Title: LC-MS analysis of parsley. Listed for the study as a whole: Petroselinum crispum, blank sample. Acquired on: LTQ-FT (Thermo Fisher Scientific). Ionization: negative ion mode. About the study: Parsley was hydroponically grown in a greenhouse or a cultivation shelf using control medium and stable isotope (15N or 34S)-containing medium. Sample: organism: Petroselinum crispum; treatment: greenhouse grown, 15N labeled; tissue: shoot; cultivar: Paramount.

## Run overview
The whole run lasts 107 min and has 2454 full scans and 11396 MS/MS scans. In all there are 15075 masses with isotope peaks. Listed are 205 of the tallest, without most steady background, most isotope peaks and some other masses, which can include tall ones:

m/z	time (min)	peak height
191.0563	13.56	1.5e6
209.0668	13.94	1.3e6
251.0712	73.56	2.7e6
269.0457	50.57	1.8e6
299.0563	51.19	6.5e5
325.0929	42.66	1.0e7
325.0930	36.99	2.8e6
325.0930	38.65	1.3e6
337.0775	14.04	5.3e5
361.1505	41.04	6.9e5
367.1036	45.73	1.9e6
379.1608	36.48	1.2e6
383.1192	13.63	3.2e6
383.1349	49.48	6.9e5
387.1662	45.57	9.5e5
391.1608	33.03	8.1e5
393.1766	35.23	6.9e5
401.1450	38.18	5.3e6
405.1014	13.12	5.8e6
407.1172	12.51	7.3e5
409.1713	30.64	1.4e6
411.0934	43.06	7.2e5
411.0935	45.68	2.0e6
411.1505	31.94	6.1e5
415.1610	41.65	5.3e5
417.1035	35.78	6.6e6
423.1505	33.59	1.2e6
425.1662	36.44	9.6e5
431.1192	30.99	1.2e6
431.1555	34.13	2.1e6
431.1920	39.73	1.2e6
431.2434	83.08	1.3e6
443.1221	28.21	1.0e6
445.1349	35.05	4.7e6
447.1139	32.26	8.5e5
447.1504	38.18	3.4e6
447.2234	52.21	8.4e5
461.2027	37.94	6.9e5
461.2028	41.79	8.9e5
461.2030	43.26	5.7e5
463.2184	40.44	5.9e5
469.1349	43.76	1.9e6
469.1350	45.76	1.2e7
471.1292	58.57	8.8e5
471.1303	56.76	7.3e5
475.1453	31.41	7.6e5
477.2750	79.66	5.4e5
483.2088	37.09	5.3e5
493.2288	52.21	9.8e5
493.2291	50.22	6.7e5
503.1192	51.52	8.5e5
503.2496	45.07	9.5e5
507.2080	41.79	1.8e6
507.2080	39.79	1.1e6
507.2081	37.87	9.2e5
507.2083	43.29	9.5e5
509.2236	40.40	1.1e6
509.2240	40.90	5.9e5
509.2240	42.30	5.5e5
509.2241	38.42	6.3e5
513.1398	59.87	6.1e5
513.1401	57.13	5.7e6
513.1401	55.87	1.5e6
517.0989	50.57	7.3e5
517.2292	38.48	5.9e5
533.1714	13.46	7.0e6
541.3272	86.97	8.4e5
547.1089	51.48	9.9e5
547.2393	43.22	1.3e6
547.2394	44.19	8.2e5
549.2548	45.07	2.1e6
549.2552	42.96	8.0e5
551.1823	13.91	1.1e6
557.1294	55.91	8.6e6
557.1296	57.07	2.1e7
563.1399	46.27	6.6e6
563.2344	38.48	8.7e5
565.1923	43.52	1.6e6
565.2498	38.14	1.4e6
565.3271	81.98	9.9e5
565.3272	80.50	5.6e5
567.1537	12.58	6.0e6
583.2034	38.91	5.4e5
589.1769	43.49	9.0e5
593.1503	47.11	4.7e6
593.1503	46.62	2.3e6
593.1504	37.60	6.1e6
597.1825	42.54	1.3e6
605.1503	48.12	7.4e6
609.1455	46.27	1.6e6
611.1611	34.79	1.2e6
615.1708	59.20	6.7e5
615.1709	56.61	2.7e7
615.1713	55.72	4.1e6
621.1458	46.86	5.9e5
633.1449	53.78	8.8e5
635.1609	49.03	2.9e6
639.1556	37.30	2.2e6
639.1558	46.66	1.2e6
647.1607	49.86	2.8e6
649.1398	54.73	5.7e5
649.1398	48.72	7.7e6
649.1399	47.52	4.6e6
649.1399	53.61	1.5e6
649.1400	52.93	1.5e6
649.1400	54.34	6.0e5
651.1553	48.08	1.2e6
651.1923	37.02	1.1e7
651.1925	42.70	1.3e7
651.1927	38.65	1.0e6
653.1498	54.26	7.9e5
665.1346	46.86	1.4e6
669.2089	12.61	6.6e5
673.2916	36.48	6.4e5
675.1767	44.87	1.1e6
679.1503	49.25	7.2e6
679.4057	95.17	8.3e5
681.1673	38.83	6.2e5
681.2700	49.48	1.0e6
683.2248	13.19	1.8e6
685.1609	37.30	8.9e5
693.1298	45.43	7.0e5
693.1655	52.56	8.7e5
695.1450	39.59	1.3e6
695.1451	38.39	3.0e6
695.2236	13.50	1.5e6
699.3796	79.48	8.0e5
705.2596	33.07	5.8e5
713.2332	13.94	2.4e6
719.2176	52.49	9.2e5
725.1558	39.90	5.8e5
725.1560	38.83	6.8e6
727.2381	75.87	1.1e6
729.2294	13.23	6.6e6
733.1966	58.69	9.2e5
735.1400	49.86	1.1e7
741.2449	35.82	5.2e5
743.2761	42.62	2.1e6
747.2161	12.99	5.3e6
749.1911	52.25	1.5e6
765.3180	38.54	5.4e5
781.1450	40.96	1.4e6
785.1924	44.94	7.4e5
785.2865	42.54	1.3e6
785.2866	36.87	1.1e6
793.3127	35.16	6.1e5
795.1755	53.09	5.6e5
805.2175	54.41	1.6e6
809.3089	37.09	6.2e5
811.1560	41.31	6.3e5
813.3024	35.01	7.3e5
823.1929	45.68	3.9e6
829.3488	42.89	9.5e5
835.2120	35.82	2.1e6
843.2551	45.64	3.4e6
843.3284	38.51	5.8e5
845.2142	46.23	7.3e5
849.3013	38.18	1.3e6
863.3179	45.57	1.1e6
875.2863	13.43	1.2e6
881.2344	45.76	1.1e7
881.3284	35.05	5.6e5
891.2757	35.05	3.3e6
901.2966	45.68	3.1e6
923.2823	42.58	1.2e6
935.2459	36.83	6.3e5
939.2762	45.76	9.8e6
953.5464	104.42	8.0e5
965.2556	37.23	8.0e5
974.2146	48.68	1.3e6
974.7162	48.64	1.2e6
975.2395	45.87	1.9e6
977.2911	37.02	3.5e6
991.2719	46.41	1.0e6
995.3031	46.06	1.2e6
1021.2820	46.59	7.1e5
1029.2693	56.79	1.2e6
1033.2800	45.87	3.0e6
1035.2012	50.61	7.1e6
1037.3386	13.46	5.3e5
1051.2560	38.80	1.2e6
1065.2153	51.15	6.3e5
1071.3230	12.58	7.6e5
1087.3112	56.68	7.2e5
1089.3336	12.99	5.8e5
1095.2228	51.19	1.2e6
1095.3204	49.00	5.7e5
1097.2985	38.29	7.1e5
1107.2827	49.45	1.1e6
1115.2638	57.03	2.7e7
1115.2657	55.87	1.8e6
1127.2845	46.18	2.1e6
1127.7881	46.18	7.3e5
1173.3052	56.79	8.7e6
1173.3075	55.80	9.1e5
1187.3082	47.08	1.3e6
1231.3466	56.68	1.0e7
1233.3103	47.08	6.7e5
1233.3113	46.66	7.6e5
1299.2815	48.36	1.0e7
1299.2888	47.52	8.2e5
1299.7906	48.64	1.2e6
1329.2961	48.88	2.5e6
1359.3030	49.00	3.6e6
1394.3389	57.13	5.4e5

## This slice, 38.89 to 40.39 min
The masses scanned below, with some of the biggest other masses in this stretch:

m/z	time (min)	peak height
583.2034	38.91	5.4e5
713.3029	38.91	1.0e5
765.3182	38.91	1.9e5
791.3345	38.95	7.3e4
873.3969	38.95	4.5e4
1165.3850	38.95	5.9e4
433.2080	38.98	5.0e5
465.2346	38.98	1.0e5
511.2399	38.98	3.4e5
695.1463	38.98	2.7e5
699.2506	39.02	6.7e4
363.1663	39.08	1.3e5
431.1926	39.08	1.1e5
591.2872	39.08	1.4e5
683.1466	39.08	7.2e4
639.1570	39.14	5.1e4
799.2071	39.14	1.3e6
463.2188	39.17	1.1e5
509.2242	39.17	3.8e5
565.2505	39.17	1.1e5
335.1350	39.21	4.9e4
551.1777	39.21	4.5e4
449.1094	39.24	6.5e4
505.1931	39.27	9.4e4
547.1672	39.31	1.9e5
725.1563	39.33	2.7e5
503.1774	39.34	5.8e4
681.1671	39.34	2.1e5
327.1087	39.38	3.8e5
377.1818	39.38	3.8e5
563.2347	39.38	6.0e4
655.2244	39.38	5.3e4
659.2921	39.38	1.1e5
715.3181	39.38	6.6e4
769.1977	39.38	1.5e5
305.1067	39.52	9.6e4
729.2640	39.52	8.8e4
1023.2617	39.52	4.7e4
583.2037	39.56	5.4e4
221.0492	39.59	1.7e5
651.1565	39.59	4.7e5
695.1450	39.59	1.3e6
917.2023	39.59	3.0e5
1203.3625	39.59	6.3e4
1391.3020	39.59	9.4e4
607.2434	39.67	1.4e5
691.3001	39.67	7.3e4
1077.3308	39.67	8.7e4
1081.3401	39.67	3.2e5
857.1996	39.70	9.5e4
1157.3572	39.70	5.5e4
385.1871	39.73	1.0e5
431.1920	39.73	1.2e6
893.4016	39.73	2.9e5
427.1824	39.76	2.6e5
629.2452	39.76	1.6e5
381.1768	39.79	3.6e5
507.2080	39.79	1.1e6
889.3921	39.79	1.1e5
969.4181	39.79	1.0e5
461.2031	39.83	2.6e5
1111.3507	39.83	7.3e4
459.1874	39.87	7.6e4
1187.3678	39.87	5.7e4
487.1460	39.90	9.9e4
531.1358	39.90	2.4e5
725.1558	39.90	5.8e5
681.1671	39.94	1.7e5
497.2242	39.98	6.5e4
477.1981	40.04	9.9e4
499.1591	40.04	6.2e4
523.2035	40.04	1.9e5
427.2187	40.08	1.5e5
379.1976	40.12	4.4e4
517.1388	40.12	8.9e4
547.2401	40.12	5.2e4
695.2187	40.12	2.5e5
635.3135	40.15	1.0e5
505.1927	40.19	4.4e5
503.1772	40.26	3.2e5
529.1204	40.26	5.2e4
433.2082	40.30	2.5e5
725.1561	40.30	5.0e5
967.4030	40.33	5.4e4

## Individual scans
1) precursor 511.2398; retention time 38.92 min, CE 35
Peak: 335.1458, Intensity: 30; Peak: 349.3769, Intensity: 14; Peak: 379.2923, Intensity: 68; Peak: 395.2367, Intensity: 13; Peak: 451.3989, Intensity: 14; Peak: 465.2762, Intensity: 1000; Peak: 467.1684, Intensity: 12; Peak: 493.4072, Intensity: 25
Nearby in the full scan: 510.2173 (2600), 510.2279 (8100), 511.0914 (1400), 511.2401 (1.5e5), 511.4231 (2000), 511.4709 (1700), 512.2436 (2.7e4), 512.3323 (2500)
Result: Ion formula C22H39O13-; adduct and structure open. A better scan would help confirm this. Much of the strong signal is not assigned to this ion.

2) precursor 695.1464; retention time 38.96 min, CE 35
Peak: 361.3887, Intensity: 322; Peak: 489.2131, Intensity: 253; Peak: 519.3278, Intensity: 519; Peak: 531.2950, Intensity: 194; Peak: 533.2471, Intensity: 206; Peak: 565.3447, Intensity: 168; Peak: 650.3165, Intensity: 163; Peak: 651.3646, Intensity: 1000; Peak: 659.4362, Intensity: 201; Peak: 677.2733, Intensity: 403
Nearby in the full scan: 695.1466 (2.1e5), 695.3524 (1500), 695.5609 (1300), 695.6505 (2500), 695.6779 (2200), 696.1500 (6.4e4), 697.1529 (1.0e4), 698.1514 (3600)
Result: Best ion formula, uncertain: C30H31O19-. Much of the strong signal is not assigned to this ion.

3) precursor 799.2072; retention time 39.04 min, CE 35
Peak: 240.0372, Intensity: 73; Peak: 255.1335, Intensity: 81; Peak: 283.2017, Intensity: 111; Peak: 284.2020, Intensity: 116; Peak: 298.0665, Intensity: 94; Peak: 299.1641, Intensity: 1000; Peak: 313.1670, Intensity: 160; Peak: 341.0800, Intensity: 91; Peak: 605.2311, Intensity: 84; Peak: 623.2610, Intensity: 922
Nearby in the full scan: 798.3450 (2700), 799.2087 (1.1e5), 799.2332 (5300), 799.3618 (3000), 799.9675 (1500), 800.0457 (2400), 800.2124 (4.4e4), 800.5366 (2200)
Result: [M-H]- of C38H40O19; a weak lead is isoscoparin 2''-[6-(E)-feruloylglucoside], COc1cc(C=CC(=O)OCC2OC(OC3C(c4c(O)cc5oc(-c6ccc(O)c(OC)c6)cc(=O)c5c4O)OC(CO)C(O)C3O)C(O)C(O)C2O)ccc1O or something close to it. A better scan would help confirm this.
Assigned peaks: 299.1641 C19H23O3-; 313.1670 C16H25O6-
Ranked candidates for C38H40O19 [M-H]-: isoscoparin 2''-[6-(E)-feruloylglucoside], COc1cc(C=CC(=O)OCC2OC(OC3C(c4c(O)cc5oc(-c6ccc(O)c(OC)c6)cc(=O)c5c4O)OC(CO)C(O)C3O)C(O)C(O)C2O)ccc1O (0.09); COc1cc(C=CC(=O)OCC2OC(Oc3c(-c4ccc(O)c(OC)c4)oc4cc(O)cc(O)c4c3=O)C(OC3OC(C)C(O)C(O)C3O)C(O)C2O)ccc1O (0.08); CCC1OC(Oc2c(-c3ccc(O)c(O)c3)oc3cc(O)cc(O)c3c2=O)C(OC2OC(COC(=O)C=Cc3ccc(O)c(OC)c3)C(O)C(O)C2O)C(O)C1O (0.06); COc1cc(C=CC(=O)OCC2OC(OC3C(Oc4c(-c5ccc(O)c(O)c5)oc5cc(C)cc(O)c5c4=O)OC(CO)C(O)C3O)C(O)C(O)C2O)ccc1O (0.04); Isorhamnetin 3-(3'''-ferulylrobinobioside), COc1cc(C=CC(=O)OC2C(O)C(C)OC(OCC3OC(Oc4c(-c5ccc(O)c(OC)c5)oc5cc(O)cc(O)c5c4=O)C(O)C(O)C3O)C2O)ccc1O (0.03); none of these (0.70)

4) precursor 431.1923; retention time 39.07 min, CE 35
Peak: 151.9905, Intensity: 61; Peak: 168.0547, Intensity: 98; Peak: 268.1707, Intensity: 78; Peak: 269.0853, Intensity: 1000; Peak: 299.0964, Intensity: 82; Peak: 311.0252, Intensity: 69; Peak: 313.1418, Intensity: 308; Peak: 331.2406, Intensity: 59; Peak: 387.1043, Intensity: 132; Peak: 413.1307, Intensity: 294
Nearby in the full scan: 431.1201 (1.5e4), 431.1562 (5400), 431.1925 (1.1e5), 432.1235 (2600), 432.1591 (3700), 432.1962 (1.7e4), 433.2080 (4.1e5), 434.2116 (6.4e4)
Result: Best ion formula, uncertain: C20H31O10-. A better scan would help confirm this.

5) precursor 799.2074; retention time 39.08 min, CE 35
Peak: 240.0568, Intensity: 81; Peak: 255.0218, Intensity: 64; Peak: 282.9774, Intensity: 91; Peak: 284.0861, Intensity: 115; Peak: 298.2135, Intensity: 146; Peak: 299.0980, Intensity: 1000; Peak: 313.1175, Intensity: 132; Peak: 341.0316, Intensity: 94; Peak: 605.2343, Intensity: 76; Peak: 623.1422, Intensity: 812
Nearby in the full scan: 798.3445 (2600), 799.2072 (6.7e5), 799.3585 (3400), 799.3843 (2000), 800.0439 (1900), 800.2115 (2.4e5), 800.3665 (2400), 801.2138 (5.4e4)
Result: [M-H]- of C38H40O19; a weak lead is isoscoparin 2''-[6-(E)-feruloylglucoside], COc1cc(C=CC(=O)OCC2OC(OC3C(c4c(O)cc5oc(-c6ccc(O)c(OC)c6)cc(=O)c5c4O)OC(CO)C(O)C3O)C(O)C(O)C2O)ccc1O or something close to it. A better scan would help confirm this.
Assigned peaks: 299.0980 C10H19O10-; 341.0316 C17H9O8-; 623.1422 C31H27O14-
Ranked candidates for C38H40O19 [M-H]-: isoscoparin 2''-[6-(E)-feruloylglucoside], COc1cc(C=CC(=O)OCC2OC(OC3C(c4c(O)cc5oc(-c6ccc(O)c(OC)c6)cc(=O)c5c4O)OC(CO)C(O)C3O)C(O)C(O)C2O)ccc1O (0.09); COc1cc(C=CC(=O)OCC2OC(Oc3c(-c4ccc(O)c(OC)c4)oc4cc(O)cc(O)c4c3=O)C(OC3OC(C)C(O)C(O)C3O)C(O)C2O)ccc1O (0.08); CCC1OC(Oc2c(-c3ccc(O)c(O)c3)oc3cc(O)cc(O)c3c2=O)C(OC2OC(COC(=O)C=Cc3ccc(O)c(OC)c3)C(O)C(O)C2O)C(O)C1O (0.06); COc1cc(C=CC(=O)OCC2OC(OC3C(Oc4c(-c5ccc(O)c(O)c5)oc5cc(C)cc(O)c5c4=O)OC(CO)C(O)C3O)C(O)C(O)C2O)ccc1O (0.04); Isorhamnetin 3-(3'''-ferulylrobinobioside), COc1cc(C=CC(=O)OC2C(O)C(C)OC(OCC3OC(Oc4c(-c5ccc(O)c(OC)c5)oc5cc(O)cc(O)c5c4=O)C(O)C(O)C3O)C2O)ccc1O (0.03); none of these (0.70)

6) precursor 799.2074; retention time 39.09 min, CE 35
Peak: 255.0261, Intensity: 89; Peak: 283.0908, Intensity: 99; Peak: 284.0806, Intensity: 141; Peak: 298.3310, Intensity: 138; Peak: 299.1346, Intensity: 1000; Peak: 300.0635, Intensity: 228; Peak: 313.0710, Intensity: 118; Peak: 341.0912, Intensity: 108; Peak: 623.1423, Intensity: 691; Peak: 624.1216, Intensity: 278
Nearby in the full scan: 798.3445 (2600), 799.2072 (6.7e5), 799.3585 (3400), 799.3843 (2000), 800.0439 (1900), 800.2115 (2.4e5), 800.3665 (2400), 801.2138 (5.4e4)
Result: [M-H]- of C38H40O19; a weak lead is isoscoparin 2''-[6-(E)-feruloylglucoside], COc1cc(C=CC(=O)OCC2OC(OC3C(c4c(O)cc5oc(-c6ccc(O)c(OC)c6)cc(=O)c5c4O)OC(CO)C(O)C3O)C(O)C(O)C2O)ccc1O or something close to it. A better scan would help confirm this.
Assigned peaks: 299.1346 C11H23O9-; 300.0635 C16H12O6-•; 313.0710 C17H13O6-; 623.1423 C31H27O14-
Ranked candidates for C38H40O19 [M-H]-: isoscoparin 2''-[6-(E)-feruloylglucoside], COc1cc(C=CC(=O)OCC2OC(OC3C(c4c(O)cc5oc(-c6ccc(O)c(OC)c6)cc(=O)c5c4O)OC(CO)C(O)C3O)C(O)C(O)C2O)ccc1O (0.09); COc1cc(C=CC(=O)OCC2OC(Oc3c(-c4ccc(O)c(OC)c4)oc4cc(O)cc(O)c4c3=O)C(OC3OC(C)C(O)C(O)C3O)C(O)C2O)ccc1O (0.08); CCC1OC(Oc2c(-c3ccc(O)c(O)c3)oc3cc(O)cc(O)c3c2=O)C(OC2OC(COC(=O)C=Cc3ccc(O)c(OC)c3)C(O)C(O)C2O)C(O)C1O (0.06); COc1cc(C=CC(=O)OCC2OC(OC3C(Oc4c(-c5ccc(O)c(O)c5)oc5cc(C)cc(O)c5c4=O)OC(CO)C(O)C3O)C(O)C(O)C2O)ccc1O (0.04); Isorhamnetin 3-(3'''-ferulylrobinobioside), COc1cc(C=CC(=O)OC2C(O)C(C)OC(OCC3OC(Oc4c(-c5ccc(O)c(OC)c5)oc5cc(O)cc(O)c5c4=O)C(O)C(O)C3O)C2O)ccc1O (0.03); none of these (0.70)

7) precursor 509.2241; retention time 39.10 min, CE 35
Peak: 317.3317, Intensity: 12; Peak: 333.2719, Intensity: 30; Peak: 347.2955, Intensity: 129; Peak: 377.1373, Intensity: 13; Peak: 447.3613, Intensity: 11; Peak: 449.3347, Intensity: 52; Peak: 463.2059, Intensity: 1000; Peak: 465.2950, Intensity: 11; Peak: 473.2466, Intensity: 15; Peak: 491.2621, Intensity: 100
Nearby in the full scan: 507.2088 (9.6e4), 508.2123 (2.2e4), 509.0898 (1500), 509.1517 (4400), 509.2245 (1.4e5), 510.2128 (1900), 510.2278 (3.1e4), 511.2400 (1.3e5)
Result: Best ion formula, uncertain: C22H37O13-. A better scan would help confirm this. Much of the strong signal is not assigned to this ion.

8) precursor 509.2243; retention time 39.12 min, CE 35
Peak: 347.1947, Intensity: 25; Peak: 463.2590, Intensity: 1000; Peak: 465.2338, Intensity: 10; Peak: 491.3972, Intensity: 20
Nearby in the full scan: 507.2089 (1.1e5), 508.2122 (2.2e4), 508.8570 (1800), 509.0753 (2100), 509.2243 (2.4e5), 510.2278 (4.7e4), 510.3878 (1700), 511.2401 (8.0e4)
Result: Best ion formula, uncertain: C22H37O13-. A better scan would help confirm this. Much of the strong signal is not assigned to this ion.

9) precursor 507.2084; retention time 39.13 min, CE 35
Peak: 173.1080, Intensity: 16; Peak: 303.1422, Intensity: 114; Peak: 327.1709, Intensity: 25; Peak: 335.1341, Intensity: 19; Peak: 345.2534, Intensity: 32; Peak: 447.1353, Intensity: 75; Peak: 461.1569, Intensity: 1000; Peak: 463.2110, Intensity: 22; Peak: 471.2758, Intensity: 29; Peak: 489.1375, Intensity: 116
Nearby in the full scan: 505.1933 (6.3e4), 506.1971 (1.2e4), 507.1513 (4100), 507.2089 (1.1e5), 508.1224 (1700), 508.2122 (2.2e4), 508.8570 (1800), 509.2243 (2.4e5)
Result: Best ion formula, uncertain: C22H35O13-. A better scan would help confirm this. Much of the strong signal is not assigned to this ion.

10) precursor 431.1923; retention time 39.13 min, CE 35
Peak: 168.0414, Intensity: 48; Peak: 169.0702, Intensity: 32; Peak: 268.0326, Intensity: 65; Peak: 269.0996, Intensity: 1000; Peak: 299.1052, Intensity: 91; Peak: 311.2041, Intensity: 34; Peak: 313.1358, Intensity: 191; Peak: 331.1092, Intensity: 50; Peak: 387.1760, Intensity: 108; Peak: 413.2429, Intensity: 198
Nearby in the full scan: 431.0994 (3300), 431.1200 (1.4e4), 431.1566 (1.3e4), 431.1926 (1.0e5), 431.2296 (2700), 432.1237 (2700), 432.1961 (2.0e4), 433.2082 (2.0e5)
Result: Best ion formula, uncertain: C20H31O10-. A better scan would help confirm this. Much of the strong signal is not assigned to this ion.

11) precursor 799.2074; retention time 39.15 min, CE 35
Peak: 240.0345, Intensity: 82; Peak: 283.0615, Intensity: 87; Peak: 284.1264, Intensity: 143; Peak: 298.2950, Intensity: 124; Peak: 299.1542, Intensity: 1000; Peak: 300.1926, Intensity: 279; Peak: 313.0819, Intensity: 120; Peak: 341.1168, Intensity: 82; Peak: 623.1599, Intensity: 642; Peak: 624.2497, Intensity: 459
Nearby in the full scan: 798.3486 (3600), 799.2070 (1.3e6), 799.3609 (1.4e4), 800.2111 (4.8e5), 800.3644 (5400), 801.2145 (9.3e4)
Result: Best ion formula, uncertain: C38H39O19-. A better scan would help confirm this. Much of the strong signal is not assigned to this ion.

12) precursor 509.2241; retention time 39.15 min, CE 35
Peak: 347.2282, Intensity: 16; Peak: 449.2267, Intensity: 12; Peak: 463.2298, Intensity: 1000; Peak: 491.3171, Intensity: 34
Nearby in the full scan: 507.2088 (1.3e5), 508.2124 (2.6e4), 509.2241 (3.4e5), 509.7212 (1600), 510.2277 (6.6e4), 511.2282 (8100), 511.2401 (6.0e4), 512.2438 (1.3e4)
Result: Best ion formula, uncertain: C22H37O13-. A better scan would help confirm this. Much of the strong signal is not assigned to this ion.

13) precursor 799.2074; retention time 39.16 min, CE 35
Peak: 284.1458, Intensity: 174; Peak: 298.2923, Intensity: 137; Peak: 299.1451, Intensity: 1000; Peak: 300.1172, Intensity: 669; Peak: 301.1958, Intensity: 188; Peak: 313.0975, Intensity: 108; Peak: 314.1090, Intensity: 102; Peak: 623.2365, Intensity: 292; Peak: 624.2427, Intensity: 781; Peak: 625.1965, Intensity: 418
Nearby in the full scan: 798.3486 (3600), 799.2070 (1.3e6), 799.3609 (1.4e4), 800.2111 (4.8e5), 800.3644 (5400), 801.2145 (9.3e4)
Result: Best ion formula, uncertain: C38H39O19-. A better scan would help confirm this.

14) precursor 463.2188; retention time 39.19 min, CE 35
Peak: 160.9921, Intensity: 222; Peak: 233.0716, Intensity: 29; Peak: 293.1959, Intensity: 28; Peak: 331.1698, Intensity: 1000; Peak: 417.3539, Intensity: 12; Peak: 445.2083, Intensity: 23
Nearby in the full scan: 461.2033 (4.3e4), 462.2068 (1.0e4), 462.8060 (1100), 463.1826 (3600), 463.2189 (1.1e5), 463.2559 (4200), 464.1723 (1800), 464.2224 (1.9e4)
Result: Best ion formula, uncertain: C21H35O11-. This ion alone may not settle the call. Much of the strong signal is not assigned to this ion.

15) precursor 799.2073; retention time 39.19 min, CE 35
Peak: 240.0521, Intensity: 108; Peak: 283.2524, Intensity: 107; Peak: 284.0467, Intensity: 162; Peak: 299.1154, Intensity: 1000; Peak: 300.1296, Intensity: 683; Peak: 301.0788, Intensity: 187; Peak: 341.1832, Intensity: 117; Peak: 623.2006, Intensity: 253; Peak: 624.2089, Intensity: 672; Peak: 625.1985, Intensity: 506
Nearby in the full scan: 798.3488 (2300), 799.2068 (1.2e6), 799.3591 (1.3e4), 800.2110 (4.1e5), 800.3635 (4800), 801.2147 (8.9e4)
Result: Best ion formula, uncertain: C38H39O19-. A better scan would help confirm this.

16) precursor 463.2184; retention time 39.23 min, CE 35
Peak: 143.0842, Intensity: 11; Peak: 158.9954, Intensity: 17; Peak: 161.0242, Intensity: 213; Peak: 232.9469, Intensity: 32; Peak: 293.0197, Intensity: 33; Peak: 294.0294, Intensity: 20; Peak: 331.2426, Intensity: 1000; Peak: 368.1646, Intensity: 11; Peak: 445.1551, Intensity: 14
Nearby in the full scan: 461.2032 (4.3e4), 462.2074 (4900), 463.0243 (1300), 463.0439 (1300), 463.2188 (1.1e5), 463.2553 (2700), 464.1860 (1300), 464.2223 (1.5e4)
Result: Best ion formula, uncertain: C21H35O11-. This ion alone may not settle the call. Much of the strong signal is not assigned to this ion.

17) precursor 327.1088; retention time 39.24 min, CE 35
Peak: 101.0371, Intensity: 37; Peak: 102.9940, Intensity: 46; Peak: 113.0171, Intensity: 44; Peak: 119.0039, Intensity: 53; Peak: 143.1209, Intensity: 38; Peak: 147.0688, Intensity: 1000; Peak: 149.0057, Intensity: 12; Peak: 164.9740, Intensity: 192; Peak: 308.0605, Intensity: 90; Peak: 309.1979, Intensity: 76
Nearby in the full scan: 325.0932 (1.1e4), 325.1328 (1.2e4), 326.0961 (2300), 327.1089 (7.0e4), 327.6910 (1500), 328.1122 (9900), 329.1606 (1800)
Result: Best ion formula, uncertain: C15H19O8-. A better scan would help confirm this. Much of the strong signal is not assigned to this ion.

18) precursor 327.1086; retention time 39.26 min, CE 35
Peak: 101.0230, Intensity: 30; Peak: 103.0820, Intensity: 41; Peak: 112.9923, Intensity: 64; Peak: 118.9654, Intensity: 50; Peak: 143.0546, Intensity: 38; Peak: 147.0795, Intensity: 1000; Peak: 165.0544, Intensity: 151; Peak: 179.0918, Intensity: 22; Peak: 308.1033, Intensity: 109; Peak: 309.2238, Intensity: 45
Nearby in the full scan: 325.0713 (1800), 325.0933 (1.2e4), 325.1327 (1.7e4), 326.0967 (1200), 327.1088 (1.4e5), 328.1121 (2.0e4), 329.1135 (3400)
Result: Best ion formula, uncertain: C15H19O8-. A better scan would help confirm this. Much of the strong signal is not assigned to this ion.

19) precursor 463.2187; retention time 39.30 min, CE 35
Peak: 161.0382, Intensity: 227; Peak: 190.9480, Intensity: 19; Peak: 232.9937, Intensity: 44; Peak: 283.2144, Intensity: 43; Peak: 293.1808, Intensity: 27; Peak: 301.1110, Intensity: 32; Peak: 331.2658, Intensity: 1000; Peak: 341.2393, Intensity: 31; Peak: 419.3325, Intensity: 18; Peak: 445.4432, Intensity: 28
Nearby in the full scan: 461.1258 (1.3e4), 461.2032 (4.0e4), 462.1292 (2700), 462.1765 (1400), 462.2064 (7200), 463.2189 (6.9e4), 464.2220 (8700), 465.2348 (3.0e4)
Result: Best ion formula, uncertain: C21H35O11-. This ion alone may not settle the call. Much of the strong signal is not assigned to this ion.

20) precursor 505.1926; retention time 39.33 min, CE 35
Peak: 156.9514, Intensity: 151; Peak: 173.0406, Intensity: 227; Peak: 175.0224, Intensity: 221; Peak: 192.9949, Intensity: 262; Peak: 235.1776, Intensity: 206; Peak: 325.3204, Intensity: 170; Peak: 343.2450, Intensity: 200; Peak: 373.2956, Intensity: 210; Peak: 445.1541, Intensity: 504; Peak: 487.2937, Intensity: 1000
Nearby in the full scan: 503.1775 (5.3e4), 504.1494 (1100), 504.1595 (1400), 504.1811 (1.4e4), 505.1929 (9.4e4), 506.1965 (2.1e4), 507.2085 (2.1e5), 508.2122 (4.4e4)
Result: Best ion formula, uncertain: C22H33O13-. A better scan would help confirm this. Much of the strong signal is not assigned to this ion.

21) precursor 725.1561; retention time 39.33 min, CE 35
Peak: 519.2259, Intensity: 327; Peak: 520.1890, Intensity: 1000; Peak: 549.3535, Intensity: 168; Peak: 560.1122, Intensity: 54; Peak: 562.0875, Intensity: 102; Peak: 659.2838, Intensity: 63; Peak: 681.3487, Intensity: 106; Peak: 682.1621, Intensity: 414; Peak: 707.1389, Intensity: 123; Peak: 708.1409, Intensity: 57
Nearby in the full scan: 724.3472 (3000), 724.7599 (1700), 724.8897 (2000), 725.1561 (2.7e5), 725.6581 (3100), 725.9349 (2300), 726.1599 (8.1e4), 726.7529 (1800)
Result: Best ion formula, uncertain: C31H33O20-. A better scan would help confirm this. Much of the strong signal is not assigned to this ion.

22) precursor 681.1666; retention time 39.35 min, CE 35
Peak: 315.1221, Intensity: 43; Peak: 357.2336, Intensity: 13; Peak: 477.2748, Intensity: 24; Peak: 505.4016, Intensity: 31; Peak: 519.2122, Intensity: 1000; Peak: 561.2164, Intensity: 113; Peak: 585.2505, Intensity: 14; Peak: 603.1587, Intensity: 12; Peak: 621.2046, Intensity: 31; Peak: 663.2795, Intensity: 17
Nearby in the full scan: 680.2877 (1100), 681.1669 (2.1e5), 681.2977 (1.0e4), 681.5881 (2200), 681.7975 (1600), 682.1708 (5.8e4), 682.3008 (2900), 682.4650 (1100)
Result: Best ion formula, uncertain: C30H33O18-. A better scan would help confirm this. Much of the strong signal is not assigned to this ion.

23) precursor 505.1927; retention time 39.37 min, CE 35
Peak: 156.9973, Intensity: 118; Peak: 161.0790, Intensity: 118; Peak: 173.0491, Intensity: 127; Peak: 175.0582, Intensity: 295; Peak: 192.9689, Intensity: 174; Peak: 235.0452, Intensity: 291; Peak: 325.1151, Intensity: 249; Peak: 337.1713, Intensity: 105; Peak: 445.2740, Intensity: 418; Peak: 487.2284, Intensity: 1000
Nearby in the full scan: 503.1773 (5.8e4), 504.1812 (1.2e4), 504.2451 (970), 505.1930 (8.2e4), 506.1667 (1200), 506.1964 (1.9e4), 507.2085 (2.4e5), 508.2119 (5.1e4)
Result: Best ion formula, uncertain: C22H33O13-. A better scan would help confirm this. Much of the strong signal is not assigned to this ion.

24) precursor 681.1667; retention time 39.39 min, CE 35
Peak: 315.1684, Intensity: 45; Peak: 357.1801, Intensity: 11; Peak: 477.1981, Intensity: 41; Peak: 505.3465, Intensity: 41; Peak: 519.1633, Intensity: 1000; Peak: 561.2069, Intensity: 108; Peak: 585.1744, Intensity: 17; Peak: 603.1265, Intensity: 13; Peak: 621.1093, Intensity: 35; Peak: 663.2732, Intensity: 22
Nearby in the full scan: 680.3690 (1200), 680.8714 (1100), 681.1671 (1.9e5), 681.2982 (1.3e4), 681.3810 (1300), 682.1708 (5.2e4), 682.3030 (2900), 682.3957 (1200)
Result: Best ion formula, uncertain: C30H33O18-. A better scan would help confirm this.

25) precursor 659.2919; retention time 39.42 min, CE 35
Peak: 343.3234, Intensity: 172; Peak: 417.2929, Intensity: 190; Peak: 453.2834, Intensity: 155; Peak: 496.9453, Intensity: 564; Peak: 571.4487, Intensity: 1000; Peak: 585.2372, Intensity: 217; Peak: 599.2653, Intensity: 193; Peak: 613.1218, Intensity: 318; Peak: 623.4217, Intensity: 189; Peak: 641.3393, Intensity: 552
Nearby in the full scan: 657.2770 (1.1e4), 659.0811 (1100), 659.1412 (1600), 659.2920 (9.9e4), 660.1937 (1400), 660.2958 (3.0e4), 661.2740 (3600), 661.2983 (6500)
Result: Best ion formula, uncertain: C31H47O15-. Much of the strong signal is not assigned to this ion.

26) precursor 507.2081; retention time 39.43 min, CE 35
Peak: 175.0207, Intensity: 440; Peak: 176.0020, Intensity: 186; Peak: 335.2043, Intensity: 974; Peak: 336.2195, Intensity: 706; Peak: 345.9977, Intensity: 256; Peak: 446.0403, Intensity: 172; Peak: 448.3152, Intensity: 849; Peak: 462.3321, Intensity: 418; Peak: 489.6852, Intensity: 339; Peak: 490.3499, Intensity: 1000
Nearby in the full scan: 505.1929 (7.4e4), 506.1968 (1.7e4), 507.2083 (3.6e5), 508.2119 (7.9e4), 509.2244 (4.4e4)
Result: Best ion formula, uncertain: C22H35O13-. A better scan would help confirm this. Much of the strong signal is not assigned to this ion.

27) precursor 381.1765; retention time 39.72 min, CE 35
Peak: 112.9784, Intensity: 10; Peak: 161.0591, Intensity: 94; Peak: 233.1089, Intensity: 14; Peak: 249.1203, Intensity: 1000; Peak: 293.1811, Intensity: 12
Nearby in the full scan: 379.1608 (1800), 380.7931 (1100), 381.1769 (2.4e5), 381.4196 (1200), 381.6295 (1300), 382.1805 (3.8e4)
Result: Candidate ion formulas, none certain: C21H25N4OS- 0.08.

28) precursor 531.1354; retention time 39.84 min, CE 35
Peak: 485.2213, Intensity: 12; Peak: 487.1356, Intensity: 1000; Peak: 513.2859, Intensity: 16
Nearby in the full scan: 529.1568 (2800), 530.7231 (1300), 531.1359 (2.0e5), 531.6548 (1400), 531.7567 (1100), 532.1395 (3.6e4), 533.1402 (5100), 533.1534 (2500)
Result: Best ion formula, uncertain: C22H27O15-. A better scan would help confirm this. Much of the strong signal is not assigned to this ion.

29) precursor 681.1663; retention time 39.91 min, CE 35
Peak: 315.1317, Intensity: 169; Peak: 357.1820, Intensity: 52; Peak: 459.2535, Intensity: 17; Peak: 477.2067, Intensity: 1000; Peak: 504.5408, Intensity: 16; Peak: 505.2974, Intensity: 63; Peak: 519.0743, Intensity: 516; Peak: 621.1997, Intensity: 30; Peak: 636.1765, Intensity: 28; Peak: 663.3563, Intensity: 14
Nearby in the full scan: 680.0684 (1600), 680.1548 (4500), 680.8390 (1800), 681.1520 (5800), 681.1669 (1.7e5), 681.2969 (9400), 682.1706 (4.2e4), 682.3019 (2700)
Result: Best ion formula, uncertain: C30H33O18-. A better scan would help confirm this. Much of the strong signal is not assigned to this ion.

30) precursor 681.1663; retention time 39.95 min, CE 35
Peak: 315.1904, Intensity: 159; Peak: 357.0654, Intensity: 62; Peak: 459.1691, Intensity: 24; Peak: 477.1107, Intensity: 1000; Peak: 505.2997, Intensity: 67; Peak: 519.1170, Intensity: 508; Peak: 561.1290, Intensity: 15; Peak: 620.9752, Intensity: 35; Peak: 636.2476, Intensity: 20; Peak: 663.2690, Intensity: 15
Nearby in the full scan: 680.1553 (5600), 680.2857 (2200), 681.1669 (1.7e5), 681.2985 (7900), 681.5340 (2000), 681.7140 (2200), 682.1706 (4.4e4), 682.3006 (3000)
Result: Likely formula C30H34O18 ([M-H]-, ion C30H33O18-).
Assigned peaks: 477.1107 C15H25O17-

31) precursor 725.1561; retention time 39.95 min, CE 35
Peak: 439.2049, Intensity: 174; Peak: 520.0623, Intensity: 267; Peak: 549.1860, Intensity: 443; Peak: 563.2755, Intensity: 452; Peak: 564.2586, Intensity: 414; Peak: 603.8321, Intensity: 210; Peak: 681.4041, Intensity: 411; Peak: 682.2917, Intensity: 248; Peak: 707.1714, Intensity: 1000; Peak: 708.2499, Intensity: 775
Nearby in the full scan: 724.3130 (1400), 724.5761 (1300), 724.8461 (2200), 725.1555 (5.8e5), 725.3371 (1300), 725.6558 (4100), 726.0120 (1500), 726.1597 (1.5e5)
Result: Best ion formula, uncertain: C31H33O20-. A better scan would help confirm this. Much of the strong signal is not assigned to this ion.

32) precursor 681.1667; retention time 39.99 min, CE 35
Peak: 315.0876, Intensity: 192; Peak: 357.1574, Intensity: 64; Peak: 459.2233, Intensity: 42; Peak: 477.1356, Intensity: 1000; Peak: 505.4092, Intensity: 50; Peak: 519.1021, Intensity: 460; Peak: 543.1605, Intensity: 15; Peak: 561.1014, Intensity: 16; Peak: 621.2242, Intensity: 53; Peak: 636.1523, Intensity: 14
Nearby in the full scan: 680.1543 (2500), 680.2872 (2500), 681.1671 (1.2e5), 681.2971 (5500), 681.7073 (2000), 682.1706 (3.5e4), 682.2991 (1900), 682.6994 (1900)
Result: Best ion formula, uncertain: C30H33O18-. A better scan would help confirm this.

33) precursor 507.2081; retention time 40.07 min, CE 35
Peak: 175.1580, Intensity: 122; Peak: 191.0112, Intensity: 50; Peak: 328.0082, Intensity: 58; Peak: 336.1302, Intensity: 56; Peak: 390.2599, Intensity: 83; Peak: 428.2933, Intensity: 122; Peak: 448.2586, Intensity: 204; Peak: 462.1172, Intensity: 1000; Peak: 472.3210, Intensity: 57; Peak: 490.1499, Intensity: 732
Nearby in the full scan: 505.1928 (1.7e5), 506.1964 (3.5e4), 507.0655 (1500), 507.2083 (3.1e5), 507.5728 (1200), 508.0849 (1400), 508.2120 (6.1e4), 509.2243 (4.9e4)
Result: Best ion formula, uncertain: C22H35O13-. This ion alone may not settle the call. Much of the strong signal is not assigned to this ion.

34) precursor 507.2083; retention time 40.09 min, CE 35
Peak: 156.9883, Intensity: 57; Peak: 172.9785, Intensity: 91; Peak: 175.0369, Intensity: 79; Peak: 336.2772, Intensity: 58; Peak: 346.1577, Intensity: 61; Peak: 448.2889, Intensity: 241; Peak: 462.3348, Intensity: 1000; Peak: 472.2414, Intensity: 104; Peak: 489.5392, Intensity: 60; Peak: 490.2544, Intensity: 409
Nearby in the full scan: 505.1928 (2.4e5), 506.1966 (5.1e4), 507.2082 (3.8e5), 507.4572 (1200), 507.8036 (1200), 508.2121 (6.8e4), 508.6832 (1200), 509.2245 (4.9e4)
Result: Best ion formula, uncertain: C22H35O13-. This ion alone may not settle the call. Much of the strong signal is not assigned to this ion.

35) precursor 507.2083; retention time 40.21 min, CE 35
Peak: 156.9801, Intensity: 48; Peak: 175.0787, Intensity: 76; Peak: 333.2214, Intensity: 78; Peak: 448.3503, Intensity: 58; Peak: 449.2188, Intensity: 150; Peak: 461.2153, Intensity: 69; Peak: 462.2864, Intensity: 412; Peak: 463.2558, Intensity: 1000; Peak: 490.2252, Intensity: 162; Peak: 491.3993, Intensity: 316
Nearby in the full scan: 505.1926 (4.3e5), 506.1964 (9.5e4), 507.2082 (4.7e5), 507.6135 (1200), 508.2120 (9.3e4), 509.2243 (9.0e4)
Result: Best ion formula, uncertain: C22H35O13-. This ion alone may not settle the call. Much of the strong signal is not assigned to this ion.

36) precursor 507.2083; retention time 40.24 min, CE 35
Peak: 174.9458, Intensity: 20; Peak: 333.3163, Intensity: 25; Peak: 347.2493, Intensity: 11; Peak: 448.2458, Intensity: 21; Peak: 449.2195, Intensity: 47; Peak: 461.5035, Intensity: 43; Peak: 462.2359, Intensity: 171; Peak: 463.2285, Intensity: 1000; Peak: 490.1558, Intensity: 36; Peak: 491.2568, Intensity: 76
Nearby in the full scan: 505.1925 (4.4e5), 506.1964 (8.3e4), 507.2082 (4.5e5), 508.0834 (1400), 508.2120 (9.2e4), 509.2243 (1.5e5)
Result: Best ion formula, uncertain: C22H35O13-. This ion alone may not settle the call. Much of the strong signal is not assigned to this ion.

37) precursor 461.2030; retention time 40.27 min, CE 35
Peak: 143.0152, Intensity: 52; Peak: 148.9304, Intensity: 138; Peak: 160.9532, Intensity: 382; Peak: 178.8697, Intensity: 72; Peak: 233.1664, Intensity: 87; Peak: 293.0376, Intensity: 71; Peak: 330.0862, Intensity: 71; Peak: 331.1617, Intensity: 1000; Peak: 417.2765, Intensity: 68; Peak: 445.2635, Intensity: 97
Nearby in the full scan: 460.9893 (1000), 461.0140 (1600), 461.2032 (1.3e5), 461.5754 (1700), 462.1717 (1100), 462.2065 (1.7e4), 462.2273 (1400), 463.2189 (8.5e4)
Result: Best ion formula, uncertain: C21H33O11-. A better scan would help confirm this.
Assigned peaks: 331.1617 C12H27O10-

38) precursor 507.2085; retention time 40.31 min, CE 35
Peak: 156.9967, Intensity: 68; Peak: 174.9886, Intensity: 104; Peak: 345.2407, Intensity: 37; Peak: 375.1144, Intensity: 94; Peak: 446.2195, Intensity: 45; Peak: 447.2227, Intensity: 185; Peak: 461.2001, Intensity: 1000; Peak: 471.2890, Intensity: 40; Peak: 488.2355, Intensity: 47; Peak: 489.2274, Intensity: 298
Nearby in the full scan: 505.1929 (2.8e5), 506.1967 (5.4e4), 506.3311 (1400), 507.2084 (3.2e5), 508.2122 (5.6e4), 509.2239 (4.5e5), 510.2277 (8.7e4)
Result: Best ion formula, uncertain: C22H35O13-.

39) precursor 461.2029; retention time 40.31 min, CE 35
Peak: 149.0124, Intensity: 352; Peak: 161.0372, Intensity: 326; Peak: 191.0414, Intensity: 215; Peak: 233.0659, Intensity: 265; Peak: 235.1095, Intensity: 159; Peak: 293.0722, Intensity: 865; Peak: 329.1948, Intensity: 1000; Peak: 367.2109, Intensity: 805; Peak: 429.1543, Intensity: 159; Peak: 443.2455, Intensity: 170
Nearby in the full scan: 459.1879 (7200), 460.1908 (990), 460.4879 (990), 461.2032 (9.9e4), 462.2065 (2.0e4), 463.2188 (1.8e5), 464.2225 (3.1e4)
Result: Best ion formula, uncertain: C21H33O11-. A better scan would help confirm this.

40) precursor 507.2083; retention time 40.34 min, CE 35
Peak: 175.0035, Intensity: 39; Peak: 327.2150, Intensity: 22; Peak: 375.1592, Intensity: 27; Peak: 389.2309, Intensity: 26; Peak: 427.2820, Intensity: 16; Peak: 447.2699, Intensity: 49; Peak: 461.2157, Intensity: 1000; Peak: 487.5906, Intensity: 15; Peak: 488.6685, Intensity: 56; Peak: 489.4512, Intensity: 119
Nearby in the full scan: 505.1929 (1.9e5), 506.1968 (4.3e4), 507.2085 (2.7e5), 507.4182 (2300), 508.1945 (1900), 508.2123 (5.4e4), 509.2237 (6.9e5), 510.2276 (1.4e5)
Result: Best ion formula, uncertain: C22H35O13-. This ion alone may not settle the call. Much of the strong signal is not assigned to this ion.

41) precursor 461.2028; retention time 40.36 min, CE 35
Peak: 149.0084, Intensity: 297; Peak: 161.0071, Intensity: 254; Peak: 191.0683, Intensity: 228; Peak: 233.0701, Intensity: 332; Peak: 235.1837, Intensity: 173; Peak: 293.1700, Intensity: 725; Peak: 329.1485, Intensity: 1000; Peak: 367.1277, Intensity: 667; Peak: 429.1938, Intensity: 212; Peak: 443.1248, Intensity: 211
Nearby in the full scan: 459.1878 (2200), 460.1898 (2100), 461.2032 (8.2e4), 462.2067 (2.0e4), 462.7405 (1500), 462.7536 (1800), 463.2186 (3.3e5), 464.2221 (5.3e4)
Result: Best ion formula, uncertain: C21H33O11-. A better scan would help confirm this. Much of the strong signal is not assigned to this ion.

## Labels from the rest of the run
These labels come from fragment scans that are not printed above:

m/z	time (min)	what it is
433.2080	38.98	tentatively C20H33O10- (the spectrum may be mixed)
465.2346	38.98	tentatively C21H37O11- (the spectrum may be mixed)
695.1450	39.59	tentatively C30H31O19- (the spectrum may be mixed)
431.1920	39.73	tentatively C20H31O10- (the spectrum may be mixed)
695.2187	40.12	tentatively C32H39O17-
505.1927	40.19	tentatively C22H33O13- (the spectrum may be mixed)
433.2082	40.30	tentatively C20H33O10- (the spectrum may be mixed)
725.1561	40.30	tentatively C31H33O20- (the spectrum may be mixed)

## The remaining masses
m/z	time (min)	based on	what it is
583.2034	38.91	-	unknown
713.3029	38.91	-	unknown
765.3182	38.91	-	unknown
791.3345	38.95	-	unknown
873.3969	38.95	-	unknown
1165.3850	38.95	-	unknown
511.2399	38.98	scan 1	probably C22H39O13- (the spectrum may be mixed)
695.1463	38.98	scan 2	tentatively C30H31O19- (the spectrum may be mixed)
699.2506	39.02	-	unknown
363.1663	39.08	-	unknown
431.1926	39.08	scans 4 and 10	tentatively C20H31O10-
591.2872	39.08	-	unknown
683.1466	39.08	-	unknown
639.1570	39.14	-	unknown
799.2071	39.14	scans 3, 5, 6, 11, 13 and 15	tentatively isoscoparin 2''-[6-(E)-feruloylglucoside] or an isomer, C38H40O19 [M-H]-
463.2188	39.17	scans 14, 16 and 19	tentatively C21H35O11- (the spectrum may be mixed)
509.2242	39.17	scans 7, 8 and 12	tentatively C22H37O13- (the spectrum may be mixed)
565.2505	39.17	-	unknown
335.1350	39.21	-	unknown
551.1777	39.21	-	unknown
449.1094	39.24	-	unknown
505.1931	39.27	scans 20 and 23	tentatively C22H33O13- (the spectrum may be mixed)
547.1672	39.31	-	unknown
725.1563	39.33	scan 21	tentatively C31H33O20- (the spectrum may be mixed)
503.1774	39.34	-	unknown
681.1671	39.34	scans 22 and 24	tentatively C30H33O18- (the spectrum may be mixed)
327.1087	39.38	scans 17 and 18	tentatively C15H19O8- (the spectrum may be mixed)
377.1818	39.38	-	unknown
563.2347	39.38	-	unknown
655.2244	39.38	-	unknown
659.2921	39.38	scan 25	tentatively C31H47O15- (the spectrum may be mixed)
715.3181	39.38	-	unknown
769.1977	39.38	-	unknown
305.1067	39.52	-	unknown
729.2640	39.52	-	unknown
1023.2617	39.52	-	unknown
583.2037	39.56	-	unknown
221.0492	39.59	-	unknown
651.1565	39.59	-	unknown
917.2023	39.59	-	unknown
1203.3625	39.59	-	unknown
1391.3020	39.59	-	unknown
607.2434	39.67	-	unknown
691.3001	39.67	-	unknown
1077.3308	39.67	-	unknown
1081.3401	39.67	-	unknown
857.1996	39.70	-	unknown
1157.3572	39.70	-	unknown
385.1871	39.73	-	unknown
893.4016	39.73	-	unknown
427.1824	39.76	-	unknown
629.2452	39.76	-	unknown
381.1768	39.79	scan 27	unknown
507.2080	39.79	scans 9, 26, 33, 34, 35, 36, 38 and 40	tentatively C22H35O13- (the spectrum may be mixed)
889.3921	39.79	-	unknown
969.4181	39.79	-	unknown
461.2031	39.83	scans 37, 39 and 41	tentatively C21H33O11-
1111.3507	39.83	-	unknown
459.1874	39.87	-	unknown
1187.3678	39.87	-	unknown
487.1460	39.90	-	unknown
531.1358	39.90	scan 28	tentatively C22H27O15- (the spectrum may be mixed)
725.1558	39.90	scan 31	tentatively C31H33O20- (the spectrum may be mixed)
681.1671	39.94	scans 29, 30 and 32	probably C30H34O18 [M-H]-
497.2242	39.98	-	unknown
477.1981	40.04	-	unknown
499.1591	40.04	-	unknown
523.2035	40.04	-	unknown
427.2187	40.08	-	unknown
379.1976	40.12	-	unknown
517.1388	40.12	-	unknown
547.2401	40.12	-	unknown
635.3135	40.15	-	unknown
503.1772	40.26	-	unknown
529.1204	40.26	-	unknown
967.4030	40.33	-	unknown